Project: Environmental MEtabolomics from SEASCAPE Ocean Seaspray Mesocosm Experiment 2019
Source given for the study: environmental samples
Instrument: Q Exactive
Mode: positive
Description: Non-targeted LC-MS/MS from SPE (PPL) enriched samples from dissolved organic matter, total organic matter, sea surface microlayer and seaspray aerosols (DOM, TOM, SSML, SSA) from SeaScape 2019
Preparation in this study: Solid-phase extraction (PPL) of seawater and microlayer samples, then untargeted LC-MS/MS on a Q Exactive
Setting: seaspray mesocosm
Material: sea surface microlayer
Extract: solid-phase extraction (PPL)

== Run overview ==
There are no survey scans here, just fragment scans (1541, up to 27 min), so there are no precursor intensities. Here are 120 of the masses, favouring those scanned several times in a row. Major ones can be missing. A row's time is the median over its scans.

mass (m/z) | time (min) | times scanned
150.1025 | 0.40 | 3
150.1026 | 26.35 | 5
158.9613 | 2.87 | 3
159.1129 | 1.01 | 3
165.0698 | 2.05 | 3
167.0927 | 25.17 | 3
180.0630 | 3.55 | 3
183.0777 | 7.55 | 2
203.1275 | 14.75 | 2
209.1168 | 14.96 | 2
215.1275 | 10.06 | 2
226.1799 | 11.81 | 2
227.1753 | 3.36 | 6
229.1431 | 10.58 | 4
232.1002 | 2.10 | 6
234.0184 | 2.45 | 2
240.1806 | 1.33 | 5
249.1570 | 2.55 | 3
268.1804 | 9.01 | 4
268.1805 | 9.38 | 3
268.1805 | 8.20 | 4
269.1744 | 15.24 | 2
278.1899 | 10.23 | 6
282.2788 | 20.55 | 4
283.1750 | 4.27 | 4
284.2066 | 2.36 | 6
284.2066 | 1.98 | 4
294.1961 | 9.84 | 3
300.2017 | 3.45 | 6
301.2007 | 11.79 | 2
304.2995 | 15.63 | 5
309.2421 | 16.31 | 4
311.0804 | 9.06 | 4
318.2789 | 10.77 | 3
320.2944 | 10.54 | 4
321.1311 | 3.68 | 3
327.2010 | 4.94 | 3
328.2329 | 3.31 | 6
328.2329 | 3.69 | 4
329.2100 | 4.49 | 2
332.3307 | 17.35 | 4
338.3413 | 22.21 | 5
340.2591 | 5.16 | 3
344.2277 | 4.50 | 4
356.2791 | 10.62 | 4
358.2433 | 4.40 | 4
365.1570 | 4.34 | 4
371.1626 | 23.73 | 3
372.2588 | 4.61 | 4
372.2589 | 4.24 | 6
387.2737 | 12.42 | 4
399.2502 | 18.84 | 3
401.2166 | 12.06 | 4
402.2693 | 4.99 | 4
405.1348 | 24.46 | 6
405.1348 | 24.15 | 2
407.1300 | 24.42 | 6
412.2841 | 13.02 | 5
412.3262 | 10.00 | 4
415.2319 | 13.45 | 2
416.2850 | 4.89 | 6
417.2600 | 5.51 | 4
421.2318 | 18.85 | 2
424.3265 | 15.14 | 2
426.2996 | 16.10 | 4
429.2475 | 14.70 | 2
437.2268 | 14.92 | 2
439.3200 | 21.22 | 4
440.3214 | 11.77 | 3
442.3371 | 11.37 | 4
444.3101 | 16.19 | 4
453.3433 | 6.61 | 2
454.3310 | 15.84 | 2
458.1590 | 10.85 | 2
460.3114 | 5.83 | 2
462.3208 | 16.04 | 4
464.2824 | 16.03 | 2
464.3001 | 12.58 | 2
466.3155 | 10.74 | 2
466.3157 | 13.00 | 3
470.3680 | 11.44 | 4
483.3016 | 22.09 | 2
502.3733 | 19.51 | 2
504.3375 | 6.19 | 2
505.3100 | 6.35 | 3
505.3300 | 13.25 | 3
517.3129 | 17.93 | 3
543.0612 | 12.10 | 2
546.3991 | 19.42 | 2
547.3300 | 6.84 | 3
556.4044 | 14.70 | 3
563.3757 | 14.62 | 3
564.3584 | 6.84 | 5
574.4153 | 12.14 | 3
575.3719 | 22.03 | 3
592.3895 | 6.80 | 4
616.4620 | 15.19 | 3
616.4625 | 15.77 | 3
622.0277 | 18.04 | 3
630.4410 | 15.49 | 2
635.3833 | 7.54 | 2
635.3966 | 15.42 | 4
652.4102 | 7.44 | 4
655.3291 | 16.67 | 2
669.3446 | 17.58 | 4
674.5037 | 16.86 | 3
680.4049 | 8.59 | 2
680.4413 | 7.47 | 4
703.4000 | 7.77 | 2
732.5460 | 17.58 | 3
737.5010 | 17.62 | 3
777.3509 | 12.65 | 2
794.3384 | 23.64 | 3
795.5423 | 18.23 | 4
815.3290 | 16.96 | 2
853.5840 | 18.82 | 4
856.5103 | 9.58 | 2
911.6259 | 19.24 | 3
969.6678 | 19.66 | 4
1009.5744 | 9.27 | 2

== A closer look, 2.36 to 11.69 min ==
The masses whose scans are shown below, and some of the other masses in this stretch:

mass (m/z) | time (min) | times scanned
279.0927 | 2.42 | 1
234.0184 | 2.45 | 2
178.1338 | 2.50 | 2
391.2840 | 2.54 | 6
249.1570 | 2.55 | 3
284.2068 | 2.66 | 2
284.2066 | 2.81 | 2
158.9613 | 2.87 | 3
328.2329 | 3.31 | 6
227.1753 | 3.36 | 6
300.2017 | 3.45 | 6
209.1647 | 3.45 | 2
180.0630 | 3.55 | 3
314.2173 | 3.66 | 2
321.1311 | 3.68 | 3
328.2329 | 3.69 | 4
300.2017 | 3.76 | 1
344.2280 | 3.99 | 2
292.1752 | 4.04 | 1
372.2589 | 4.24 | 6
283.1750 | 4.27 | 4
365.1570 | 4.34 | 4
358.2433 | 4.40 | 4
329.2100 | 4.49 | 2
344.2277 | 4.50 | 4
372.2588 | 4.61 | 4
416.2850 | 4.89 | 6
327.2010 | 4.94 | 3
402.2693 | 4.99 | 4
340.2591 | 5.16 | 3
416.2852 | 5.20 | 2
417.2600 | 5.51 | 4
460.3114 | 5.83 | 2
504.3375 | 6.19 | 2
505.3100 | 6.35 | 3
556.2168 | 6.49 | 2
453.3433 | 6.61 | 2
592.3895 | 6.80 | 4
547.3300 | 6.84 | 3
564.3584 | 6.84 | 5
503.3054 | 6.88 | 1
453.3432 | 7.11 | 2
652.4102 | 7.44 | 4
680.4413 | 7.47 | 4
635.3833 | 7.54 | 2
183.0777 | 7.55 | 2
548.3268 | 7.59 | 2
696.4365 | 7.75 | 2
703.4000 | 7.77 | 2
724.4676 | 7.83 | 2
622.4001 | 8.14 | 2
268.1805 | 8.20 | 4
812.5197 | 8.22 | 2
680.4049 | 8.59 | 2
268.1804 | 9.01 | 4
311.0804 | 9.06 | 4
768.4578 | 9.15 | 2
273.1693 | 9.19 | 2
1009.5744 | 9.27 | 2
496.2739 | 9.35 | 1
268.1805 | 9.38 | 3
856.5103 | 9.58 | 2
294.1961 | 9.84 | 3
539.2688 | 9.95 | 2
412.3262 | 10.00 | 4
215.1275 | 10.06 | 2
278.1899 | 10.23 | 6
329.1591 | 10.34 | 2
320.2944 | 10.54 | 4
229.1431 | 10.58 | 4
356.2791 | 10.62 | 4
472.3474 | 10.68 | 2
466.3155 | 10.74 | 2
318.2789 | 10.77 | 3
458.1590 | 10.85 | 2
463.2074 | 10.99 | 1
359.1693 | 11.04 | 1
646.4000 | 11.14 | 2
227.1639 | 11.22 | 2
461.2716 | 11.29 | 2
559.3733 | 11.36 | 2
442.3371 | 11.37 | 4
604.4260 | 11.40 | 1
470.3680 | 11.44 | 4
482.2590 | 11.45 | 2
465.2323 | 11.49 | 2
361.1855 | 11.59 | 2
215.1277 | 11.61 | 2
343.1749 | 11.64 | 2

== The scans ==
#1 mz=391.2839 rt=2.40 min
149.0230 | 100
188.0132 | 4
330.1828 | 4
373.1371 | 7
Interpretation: Likely formula C24H38O4 ([M+H]+, ion C24H39O4+). Class: Benzene and substituted derivatives.
Ranked candidates for C24H38O4 [M+H]+:
- 0.07 Diisooctyl phthalate, CC(C)CCCCCOC(=O)c1ccccc1C(=O)OCCCCCC(C)C
- 0.06 Dioctyl Phthalate, CCCCCCCCOC(=O)c1ccccc1C(=O)OCCCCCCCC
- 0.04 Di-n-2-propylpentylphthalate, CCCC(CCC)COC(=O)c1ccccc1C(=O)OCC(CCC)CCC
- 0.83 other

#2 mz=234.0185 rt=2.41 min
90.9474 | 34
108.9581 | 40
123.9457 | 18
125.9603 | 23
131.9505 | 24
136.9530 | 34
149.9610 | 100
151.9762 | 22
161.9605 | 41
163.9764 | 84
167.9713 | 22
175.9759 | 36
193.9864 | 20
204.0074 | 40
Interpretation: Likely inorganic or metal-containing ion.

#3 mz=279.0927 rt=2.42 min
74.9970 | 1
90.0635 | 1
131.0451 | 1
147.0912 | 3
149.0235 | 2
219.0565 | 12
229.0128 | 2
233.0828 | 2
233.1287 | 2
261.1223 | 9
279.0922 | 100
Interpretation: Ion formula probably C18H16OP+. A better scan would help confirm this.

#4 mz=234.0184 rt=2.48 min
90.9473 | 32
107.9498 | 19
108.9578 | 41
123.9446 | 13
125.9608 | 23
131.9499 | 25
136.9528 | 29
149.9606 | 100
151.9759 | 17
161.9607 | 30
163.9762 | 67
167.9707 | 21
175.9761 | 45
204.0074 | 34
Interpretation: Likely inorganic or metal-containing ion.

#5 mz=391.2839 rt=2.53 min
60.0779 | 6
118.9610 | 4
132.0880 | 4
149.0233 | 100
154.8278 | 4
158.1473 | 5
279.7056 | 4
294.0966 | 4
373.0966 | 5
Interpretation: Likely formula C24H38O4 ([M+H]+, ion C24H39O4+). Class: Benzene and substituted derivatives.
Ranked candidates for C24H38O4 [M+H]+:
- 0.08 Dioctyl Phthalate, CCCCCCCCOC(=O)c1ccccc1C(=O)OCCCCCCCC
- 0.07 Diisooctyl phthalate, CC(C)CCCCCOC(=O)c1ccccc1C(=O)OCCCCCC(C)C
- 0.85 other

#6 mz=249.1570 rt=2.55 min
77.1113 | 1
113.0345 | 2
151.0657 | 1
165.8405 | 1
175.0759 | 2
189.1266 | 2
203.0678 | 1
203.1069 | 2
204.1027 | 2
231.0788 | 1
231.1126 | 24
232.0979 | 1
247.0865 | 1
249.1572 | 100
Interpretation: Ion formula C12H22N2NaO2+; adduct and structure open. This ion alone may not settle the call.

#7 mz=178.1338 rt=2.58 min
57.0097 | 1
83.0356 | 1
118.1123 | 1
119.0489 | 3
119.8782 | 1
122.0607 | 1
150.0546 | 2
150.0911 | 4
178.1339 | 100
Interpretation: Ion formula probably C10H16N3+.

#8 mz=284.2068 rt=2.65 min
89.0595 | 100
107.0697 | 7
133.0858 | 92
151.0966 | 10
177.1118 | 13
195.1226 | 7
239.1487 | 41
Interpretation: Precursor loses C2H7N to 239.1487. Assigned product ions: 239.1487 C10H23O6+, 195.1226 C8H19O5+, 151.0966 C6H15O4+, 133.0858 C6H13O3+, 107.0697 C4H11O3+, 89.0595 C4H9O2+. [M+NH4]+ of C12H26O6; best candidate, uncertain: 3,6,9,12,15-Pentaoxaheptadecan-1-ol, CCOCCOCCOCCOCCOCCO. Class: Organooxygen compounds.
Ranked candidates for C12H26O6 [M+NH4]+:
- 0.54 3,6,9,12,15-Pentaoxaheptadecan-1-ol, CCOCCOCCOCCOCCOCCO
- 0.46 other

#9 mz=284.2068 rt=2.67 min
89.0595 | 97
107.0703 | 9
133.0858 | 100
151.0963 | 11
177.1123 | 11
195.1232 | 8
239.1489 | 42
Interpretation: Precursor loses C2H7N to 239.1489. Assigned product ions: 239.1489 C10H23O6+, 133.0858 C6H13O3+, 89.0595 C4H9O2+. [M+NH4]+ of C12H26O6; best candidate, uncertain: 3,6,9,12,15-Pentaoxaheptadecan-1-ol, CCOCCOCCOCCOCCOCCO. Class: Organooxygen compounds.
Ranked candidates for C12H26O6 [M+NH4]+:
- 0.54 3,6,9,12,15-Pentaoxaheptadecan-1-ol, CCOCCOCCOCCOCCOCCO
- 0.46 other

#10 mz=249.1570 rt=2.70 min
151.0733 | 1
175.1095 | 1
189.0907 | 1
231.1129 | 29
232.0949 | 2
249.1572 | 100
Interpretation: Ion formula C12H22N2NaO2+; adduct and structure open. This ion alone may not settle the call.

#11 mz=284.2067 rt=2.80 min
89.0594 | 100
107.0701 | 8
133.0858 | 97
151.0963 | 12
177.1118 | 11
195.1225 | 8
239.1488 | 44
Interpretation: Precursor loses C2H7N to 239.1488. [M+NH4]+ of C12H26O6; best candidate, uncertain: 3,6,9,12,15-Pentaoxaheptadecan-1-ol, CCOCCOCCOCCOCCOCCO. Class: Organooxygen compounds.
Ranked candidates for C12H26O6 [M+NH4]+:
- 0.55 3,6,9,12,15-Pentaoxaheptadecan-1-ol, CCOCCOCCOCCOCCOCCO
- 0.45 other

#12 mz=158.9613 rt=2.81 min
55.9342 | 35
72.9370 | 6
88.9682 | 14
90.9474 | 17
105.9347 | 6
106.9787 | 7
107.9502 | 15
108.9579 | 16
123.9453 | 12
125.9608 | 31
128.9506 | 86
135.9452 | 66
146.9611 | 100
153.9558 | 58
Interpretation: Likely salt cluster ion.

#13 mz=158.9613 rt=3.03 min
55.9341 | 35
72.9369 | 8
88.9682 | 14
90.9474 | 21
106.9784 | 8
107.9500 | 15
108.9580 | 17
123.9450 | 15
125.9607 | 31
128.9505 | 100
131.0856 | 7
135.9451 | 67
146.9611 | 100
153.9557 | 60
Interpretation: Likely salt cluster ion.

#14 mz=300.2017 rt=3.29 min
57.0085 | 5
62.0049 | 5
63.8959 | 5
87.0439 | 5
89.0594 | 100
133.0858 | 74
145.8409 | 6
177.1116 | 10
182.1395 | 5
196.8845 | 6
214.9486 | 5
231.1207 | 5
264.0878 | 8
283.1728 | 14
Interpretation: Ion formula probably C12H30NO7+. This ion alone may not settle the call.

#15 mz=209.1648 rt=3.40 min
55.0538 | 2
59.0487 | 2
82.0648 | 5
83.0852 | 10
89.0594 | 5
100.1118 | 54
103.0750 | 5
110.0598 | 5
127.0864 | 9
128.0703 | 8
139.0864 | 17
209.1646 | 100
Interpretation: Fragment formulas: 139.0864 C7H11N2O+, 127.0864 C6H11N2O+, 110.0598 C6H8NO+, 100.1118 C6H14N+, 83.0852 C6H11+, 82.0648 C5H8N+. Likely formula C12H20N2O ([M+H]+, ion C12H21N2O+).

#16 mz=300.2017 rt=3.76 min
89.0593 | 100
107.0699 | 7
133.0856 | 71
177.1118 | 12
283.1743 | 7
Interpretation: Assigned product ions: 133.0856 C6H13O3+, 89.0593 C4H9O2+. C12H26O7, seen as [M+NH4]+; assigned to Hexaethylene glycol, OCCOCCOCCOCCOCCOCCO. Class: Organooxygen compounds.
Ranked candidates for C12H26O7 [M+NH4]+:
- 0.94 Hexaethylene glycol, OCCOCCOCCOCCOCCOCCO
- 0.06 other

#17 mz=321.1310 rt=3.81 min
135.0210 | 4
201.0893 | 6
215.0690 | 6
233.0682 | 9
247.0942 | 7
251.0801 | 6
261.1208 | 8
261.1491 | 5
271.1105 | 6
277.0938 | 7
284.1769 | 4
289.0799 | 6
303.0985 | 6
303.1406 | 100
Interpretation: Appears at about the same time as scan 16, and together they fit one molecule, C12H26O7, as [M+NH4]+ there and [M+K]+ here. So this ion is probably C12H26KO7+.

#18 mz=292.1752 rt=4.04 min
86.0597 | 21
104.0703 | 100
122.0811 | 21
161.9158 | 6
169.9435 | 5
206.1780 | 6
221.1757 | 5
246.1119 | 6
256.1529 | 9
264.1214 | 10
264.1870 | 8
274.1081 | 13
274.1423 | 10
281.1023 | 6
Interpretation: Ion formula probably C13H26NO6+. This spectrum alone may not be enough to confirm it.

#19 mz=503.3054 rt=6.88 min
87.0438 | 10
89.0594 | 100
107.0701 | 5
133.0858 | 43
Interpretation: Assigned product ions: 133.0858 C6H13O3+, 107.0701 C4H11O3+, 89.0594 C4H9O2+, 87.0438 C4H7O2+. [M+H]+ of C22H46O12, probably undecaethylene glycol, OCCOCCOCCOCCOCCOCCOCCOCCOCCOCCOCCO. Class: Organooxygen compounds.
Ranked candidates for C22H46O12 [M+H]+:
- 0.86 undecaethylene glycol, OCCOCCOCCOCCOCCOCCOCCOCCOCCOCCOCCO
- 0.14 other

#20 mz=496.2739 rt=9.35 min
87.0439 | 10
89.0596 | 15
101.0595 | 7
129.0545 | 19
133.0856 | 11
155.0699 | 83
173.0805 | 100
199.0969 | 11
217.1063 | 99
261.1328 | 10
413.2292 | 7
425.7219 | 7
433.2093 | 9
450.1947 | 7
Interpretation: Fragments: 217.1063 C10H17O5+, 173.0805 C8H13O4+, 155.0699 C8H11O3+, 129.0545 C6H9O3+. Likely formula C22H38O11 ([M+NH4]+, ion C22H42NO11+).

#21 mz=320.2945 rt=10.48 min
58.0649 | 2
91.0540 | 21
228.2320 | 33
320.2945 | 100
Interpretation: Fragment formulas: 228.2320 C14H30NO+, 91.0540 C7H7+, 58.0649 C3H8N+. [M]+ of C21H38NO; a weak lead is benzyl-(12-hydroxydodecyl)-dimethylazanium, C[N+](C)(CCCCCCCCCCCCO)Cc1ccccc1 or something close to it. Class: Benzene and substituted derivatives.

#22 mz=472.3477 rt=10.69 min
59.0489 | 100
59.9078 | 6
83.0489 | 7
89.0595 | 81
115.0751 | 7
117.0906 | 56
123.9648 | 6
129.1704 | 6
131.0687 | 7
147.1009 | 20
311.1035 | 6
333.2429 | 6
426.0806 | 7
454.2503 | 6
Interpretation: Fragment formulas: 117.0906 C6H13O2+, 89.0595 C4H9O2+, 59.0489 C3H7O+. Likely formula C22H46O9 ([M+NH4]+, ion C22H50NO9+).

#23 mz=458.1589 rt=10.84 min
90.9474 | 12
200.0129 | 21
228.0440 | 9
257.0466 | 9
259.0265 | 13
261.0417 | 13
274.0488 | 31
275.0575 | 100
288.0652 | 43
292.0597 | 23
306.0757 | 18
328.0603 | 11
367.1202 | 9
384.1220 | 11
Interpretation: Ranked ion formulas (unconfirmed): C19H28N3O8S+ 0.35. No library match.

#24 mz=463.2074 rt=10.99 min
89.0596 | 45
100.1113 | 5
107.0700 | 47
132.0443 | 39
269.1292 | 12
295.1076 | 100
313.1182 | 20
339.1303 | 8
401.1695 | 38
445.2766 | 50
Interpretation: Fragment formulas: 401.1695 C21H25N2O6+, 313.1182 C17H17N2O4+, 132.0443 C8H6NO+, 107.0700 C4H11O3+, 100.1113 C6H14N+, 89.0596 C4H9O2+. Ion formula probably C23H31N2O8+.

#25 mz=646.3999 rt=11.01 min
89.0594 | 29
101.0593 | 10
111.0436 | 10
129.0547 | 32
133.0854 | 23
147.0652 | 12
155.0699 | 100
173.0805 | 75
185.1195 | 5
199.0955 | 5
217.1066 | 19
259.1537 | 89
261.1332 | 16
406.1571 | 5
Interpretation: Fragments: 259.1537 C13H23O5+, 173.0805 C8H13O4+, 155.0699 C8H11O3+, 133.0854 C6H13O3+, 129.0547 C6H9O3+, 89.0594 C4H9O2+. Likely formula C29H56O14 ([M+NH4]+, ion C29H60NO14+).

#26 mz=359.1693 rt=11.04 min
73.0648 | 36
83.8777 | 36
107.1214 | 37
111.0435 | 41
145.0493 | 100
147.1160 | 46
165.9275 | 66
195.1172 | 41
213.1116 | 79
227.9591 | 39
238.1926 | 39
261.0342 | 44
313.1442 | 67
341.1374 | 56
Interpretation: Precursor loses C6H10O4 to 213.1116. Ion formula probably C17H27O8+. This ion alone may not settle the call.

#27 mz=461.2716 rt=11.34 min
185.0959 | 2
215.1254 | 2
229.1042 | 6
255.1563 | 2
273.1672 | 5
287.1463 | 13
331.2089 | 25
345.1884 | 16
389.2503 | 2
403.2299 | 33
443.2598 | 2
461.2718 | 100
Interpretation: Likely formula C21H42O9 ([M+Na]+, ion C21H42NaO9+).
Ranked candidates for C21H42O9 [M+Na]+:
- 0.08 CC(O)COC(C)COC(C)COC(C)COC(C)COC(C)COC(C)C(=O)O (in silico)
- 0.06 CC(O)COC(C)COC(C)COC(C)COC(C)COC(C)COCCC(=O)O
- 0.05 CC(=O)COC(C)COC(CO)COC(C)COC(C)COC(C)COC(C)CO (in silico)
- 0.81 other

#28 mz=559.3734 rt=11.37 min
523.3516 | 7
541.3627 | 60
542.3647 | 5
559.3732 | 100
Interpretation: Assigned product ions: 541.3627 C32H49N2O5+, 523.3516 C32H47N2O4+. Ion formula probably C32H51N2O6+.
Ranked candidates for C32H50N2O6 [M+H]+:
- 0.12 CC1CC(C)CC(C)C(O)C(C#N)=CC=CCC(C2CCCC2C(=O)N2CCOCC2)OC(=O)CC(O)C(C)C1
- 0.04 CC1(C)CC(C(CC(=O)O)NC(=O)CON=C2C=C3CCC4C(CCC5(C)C4CCC5(C)O)C3(C)CC2)CCO1
- 0.84 other

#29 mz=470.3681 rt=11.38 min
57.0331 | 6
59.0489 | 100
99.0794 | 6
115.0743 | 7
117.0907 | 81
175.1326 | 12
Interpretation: Fragment formulas: 117.0907 C6H13O2+, 59.0489 C3H7O+. Likely formula C23H48O8 ([M+NH4]+, ion C23H52NO8+). Class: Organooxygen compounds.
Ranked candidates for C23H48O8 [M+NH4]+:
- 0.19 CCOCC(C)OCC(C)OCC(C)OCC(C)OCC(C)OCC(C)OCC(C)O
- 0.18 CCOC(C)COC(C)COC(C)COC(C)COC(C)COC(C)COC(C)CO
- 0.63 other

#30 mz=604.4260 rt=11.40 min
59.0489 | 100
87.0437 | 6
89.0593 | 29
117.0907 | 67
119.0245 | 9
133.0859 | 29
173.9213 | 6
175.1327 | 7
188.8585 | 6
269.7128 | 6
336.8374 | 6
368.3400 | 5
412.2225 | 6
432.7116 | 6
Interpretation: Ion formula probably C28H62NO12+. This spectrum alone may not be enough to confirm it.

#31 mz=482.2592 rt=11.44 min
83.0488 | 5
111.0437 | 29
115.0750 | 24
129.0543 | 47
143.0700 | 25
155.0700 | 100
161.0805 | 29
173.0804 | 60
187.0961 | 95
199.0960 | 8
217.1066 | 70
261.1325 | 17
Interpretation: Fragment formulas: 187.0961 C9H15O4+, 155.0700 C8H11O3+. Likely formula C21H36O11 ([M+NH4]+, ion C21H40NO11+).

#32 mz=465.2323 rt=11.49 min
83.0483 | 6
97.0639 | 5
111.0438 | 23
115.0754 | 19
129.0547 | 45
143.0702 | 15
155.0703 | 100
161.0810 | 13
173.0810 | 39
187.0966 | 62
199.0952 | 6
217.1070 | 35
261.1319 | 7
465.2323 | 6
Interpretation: Comes out with scan 31, and together they fit one molecule, C21H36O11, as [M+NH4]+ there and [M+H]+ here. That would make the ion C21H37O11+.

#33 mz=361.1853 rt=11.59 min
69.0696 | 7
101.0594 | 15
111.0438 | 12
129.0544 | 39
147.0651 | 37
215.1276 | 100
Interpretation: Fragments: 215.1276 C11H19O4+, 129.0544 C6H9O3+. Likely formula C17H28O8 ([M+H]+, ion C17H29O8+). Class: Carboxylic acids and derivatives.
Ranked candidates for C17H28O8 [M+H]+:
- 0.46 CC(C)(COC(=O)CCCCC(=O)O)COC(=O)CCCCC(=O)O
- 0.10 6-[5-(5-carboxypentanoyloxy)pentoxy]-6-oxohexanoic acid, O=C(O)CCCCC(=O)OCCCCCOC(=O)CCCCC(=O)O
- 0.09 6-[3-(5-carboxypentanoyloxy)pentoxy]-6-oxohexanoic acid, CCC(CCOC(=O)CCCCC(=O)O)OC(=O)CCCCC(=O)O
- 0.05 6-[2-(5-carboxypentanoyloxy)pentoxy]-6-oxohexanoic acid, CCCC(COC(=O)CCCCC(=O)O)OC(=O)CCCCC(=O)O
- 0.04 6-[4-(5-carboxypentanoyloxy)pentoxy]-6-oxohexanoic acid, CC(CCCOC(=O)CCCCC(=O)O)OC(=O)CCCCC(=O)O
- 0.26 other

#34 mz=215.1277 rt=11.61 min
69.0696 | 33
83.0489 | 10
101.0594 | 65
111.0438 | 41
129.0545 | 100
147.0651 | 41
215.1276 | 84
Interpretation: Peaks explained: 147.0651 C6H11O4+, 129.0545 C6H9O3+, 101.0594 C5H9O2+. Ion formula C11H19O4+; adduct and structure open.

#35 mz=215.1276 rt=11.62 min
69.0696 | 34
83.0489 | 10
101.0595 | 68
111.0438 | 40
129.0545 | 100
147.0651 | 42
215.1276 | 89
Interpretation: Peaks explained: 147.0651 C6H11O4+, 129.0545 C6H9O3+, 111.0438 C6H7O2+, 101.0595 C5H9O2+, 83.0489 C5H7O+, 69.0696 C5H9+. Ion formula C11H19O4+; adduct and structure open.

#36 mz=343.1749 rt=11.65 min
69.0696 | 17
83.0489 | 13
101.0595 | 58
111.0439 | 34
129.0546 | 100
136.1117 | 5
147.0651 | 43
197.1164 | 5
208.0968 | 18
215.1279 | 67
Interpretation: Elutes with scan 33, and the two masses fit one molecule, C17H28O8, as [M+H]+ there and [M+H-H2O]+ here. That would make the ion C17H27O7+.

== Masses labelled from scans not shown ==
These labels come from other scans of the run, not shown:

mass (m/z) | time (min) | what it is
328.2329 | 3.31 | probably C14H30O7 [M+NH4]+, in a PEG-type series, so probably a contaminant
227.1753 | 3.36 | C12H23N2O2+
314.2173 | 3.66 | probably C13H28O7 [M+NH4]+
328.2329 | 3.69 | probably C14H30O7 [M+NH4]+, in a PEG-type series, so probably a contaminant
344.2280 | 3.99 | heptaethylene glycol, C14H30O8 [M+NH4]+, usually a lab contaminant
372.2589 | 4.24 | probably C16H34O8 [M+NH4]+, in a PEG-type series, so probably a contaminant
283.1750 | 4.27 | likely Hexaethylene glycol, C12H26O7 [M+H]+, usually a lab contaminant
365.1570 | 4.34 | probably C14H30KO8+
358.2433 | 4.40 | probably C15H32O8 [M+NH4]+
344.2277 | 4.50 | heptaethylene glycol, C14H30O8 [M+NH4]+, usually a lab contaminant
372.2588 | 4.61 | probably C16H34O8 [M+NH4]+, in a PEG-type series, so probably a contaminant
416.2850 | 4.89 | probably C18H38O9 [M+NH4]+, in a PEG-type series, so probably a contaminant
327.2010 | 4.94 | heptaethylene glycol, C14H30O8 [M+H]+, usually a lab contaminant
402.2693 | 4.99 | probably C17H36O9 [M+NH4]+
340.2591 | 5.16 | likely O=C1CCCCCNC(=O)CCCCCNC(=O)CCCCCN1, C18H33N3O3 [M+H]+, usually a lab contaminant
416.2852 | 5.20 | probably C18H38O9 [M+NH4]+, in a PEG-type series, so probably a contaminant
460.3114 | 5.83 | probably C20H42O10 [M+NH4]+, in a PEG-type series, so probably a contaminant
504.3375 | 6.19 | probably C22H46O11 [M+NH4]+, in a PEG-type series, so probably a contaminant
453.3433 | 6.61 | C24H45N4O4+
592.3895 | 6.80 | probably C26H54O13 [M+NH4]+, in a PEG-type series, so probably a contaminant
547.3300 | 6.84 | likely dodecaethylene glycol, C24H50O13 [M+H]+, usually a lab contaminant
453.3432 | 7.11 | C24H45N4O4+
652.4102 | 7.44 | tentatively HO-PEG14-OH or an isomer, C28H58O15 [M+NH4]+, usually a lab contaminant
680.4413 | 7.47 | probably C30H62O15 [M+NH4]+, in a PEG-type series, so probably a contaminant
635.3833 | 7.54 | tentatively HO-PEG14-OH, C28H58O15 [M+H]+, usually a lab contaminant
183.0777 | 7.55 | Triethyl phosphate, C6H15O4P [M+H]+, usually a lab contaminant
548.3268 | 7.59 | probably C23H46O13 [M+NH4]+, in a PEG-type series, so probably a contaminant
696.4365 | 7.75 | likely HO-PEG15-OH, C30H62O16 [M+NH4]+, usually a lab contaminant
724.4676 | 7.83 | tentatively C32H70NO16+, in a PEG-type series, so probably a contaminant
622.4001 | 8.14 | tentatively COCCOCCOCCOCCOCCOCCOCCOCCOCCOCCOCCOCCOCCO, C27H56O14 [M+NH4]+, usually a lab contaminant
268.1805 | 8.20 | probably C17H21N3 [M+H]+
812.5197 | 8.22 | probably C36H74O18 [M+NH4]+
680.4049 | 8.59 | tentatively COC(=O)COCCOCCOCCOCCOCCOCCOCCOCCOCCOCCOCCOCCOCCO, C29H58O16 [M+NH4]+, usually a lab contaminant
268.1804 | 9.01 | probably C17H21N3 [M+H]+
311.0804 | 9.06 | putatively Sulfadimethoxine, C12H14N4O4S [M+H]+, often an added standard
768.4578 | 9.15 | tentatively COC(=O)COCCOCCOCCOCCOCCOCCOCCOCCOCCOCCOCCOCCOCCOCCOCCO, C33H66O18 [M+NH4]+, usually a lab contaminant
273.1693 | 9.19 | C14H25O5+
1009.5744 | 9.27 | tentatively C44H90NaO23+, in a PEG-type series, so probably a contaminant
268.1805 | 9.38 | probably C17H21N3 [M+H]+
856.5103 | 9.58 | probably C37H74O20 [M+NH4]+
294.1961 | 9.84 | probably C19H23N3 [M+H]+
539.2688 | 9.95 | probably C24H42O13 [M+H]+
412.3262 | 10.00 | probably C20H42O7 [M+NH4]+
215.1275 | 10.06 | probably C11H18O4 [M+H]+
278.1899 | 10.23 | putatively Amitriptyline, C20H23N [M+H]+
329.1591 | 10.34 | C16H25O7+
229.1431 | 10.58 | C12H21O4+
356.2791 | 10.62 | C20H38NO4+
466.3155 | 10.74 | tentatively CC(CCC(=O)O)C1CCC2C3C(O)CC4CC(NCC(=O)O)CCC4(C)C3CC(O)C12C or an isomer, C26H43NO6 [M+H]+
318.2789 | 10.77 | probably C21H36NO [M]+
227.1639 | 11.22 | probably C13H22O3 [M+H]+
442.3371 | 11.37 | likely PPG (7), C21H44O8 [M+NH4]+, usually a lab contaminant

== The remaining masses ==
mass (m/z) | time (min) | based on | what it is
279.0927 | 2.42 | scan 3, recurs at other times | tentatively C18H16OP+ (perhaps background, or a peak's tail)
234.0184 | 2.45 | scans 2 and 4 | probably an inorganic or metal-containing ion
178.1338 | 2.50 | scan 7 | tentatively C10H16N3+
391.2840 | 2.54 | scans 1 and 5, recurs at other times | probably C24H38O4 [M+H]+ (perhaps background, or a peak's tail)
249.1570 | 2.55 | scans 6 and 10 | probably C12H22N2NaO2+
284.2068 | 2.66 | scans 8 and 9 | tentatively 3,6,9,12,15-Pentaoxaheptadecan-1-ol, C12H26O6 [M+NH4]+, usually a lab contaminant
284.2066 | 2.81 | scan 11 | tentatively 3,6,9,12,15-Pentaoxaheptadecan-1-ol, C12H26O6 [M+NH4]+, usually a lab contaminant
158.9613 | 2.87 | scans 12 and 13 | probably a salt cluster ion
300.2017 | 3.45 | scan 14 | tentatively C12H30NO7+
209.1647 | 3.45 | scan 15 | probably C12H20N2O [M+H]+
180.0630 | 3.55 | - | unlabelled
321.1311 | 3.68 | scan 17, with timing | probably [M+K]+ of the molecule that gives 300.2017 (Hexaethylene glycol), usually a lab contaminant
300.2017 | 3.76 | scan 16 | Hexaethylene glycol, C12H26O7 [M+NH4]+, usually a lab contaminant
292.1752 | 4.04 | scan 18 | tentatively C13H26NO6+
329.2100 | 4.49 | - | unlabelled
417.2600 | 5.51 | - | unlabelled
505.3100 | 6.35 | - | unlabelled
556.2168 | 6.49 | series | likely an ethoxylated polymer, in a series 44.026 Da apart in neutral mass
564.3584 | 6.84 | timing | probably [M+NH4]+ of the molecule that gives 547.3300 (likely dodecaethylene glycol), usually a lab contaminant
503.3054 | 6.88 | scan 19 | likely undecaethylene glycol, C22H46O12 [M+H]+, usually a lab contaminant
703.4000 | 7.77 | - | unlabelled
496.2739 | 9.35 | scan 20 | probably C22H38O11 [M+NH4]+
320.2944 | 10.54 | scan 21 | tentatively benzyl-(12-hydroxydodecyl)-dimethylazanium or an isomer, C21H38NO [M]+, usually a lab contaminant
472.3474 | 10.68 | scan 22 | probably C22H46O9 [M+NH4]+
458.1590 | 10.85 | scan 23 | unlabelled
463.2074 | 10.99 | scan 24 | tentatively C23H31N2O8+
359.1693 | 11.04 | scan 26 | tentatively C17H27O8+
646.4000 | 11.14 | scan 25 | probably C29H56O14 [M+NH4]+
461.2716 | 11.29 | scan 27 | probably C21H42O9 [M+Na]+
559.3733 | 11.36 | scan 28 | tentatively C32H51N2O6+
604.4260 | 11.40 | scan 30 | tentatively C28H62NO12+
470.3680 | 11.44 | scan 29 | probably C23H48O8 [M+NH4]+
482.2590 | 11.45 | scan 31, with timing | probably [M+NH4]+ of the molecule that gives 465.2323 (C21H36O11)
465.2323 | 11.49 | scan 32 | probably C21H36O11 [M+H]+
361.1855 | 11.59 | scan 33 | probably C17H28O8 [M+H]+
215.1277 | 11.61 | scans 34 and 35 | C11H19O4+
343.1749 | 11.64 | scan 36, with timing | probably [M+H-H2O]+ of the molecule that gives 361.1855 (C17H28O8)

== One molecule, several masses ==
- At 3.76 min, 2 masses probably come from one molecule, Hexaethylene glycol (C12H26O7), usually a lab contaminant: 300.2017 [M+NH4]+ and 321.1311 [M+K]+.
- At 6.84 min, 2 masses probably come from one molecule, likely dodecaethylene glycol (C24H50O13), usually a lab contaminant: 547.3300 [M+H]+ and 564.3584 [M+NH4]+.
- At 11.49 min, 2 masses probably come from one molecule, C21H36O11: 465.2323 [M+H]+ and 482.2590 [M+NH4]+.
- At 11.59 min, 2 masses probably come from one molecule, C17H28O8: 361.1855 [M+H]+ and 343.1749 [M+H-H2O]+.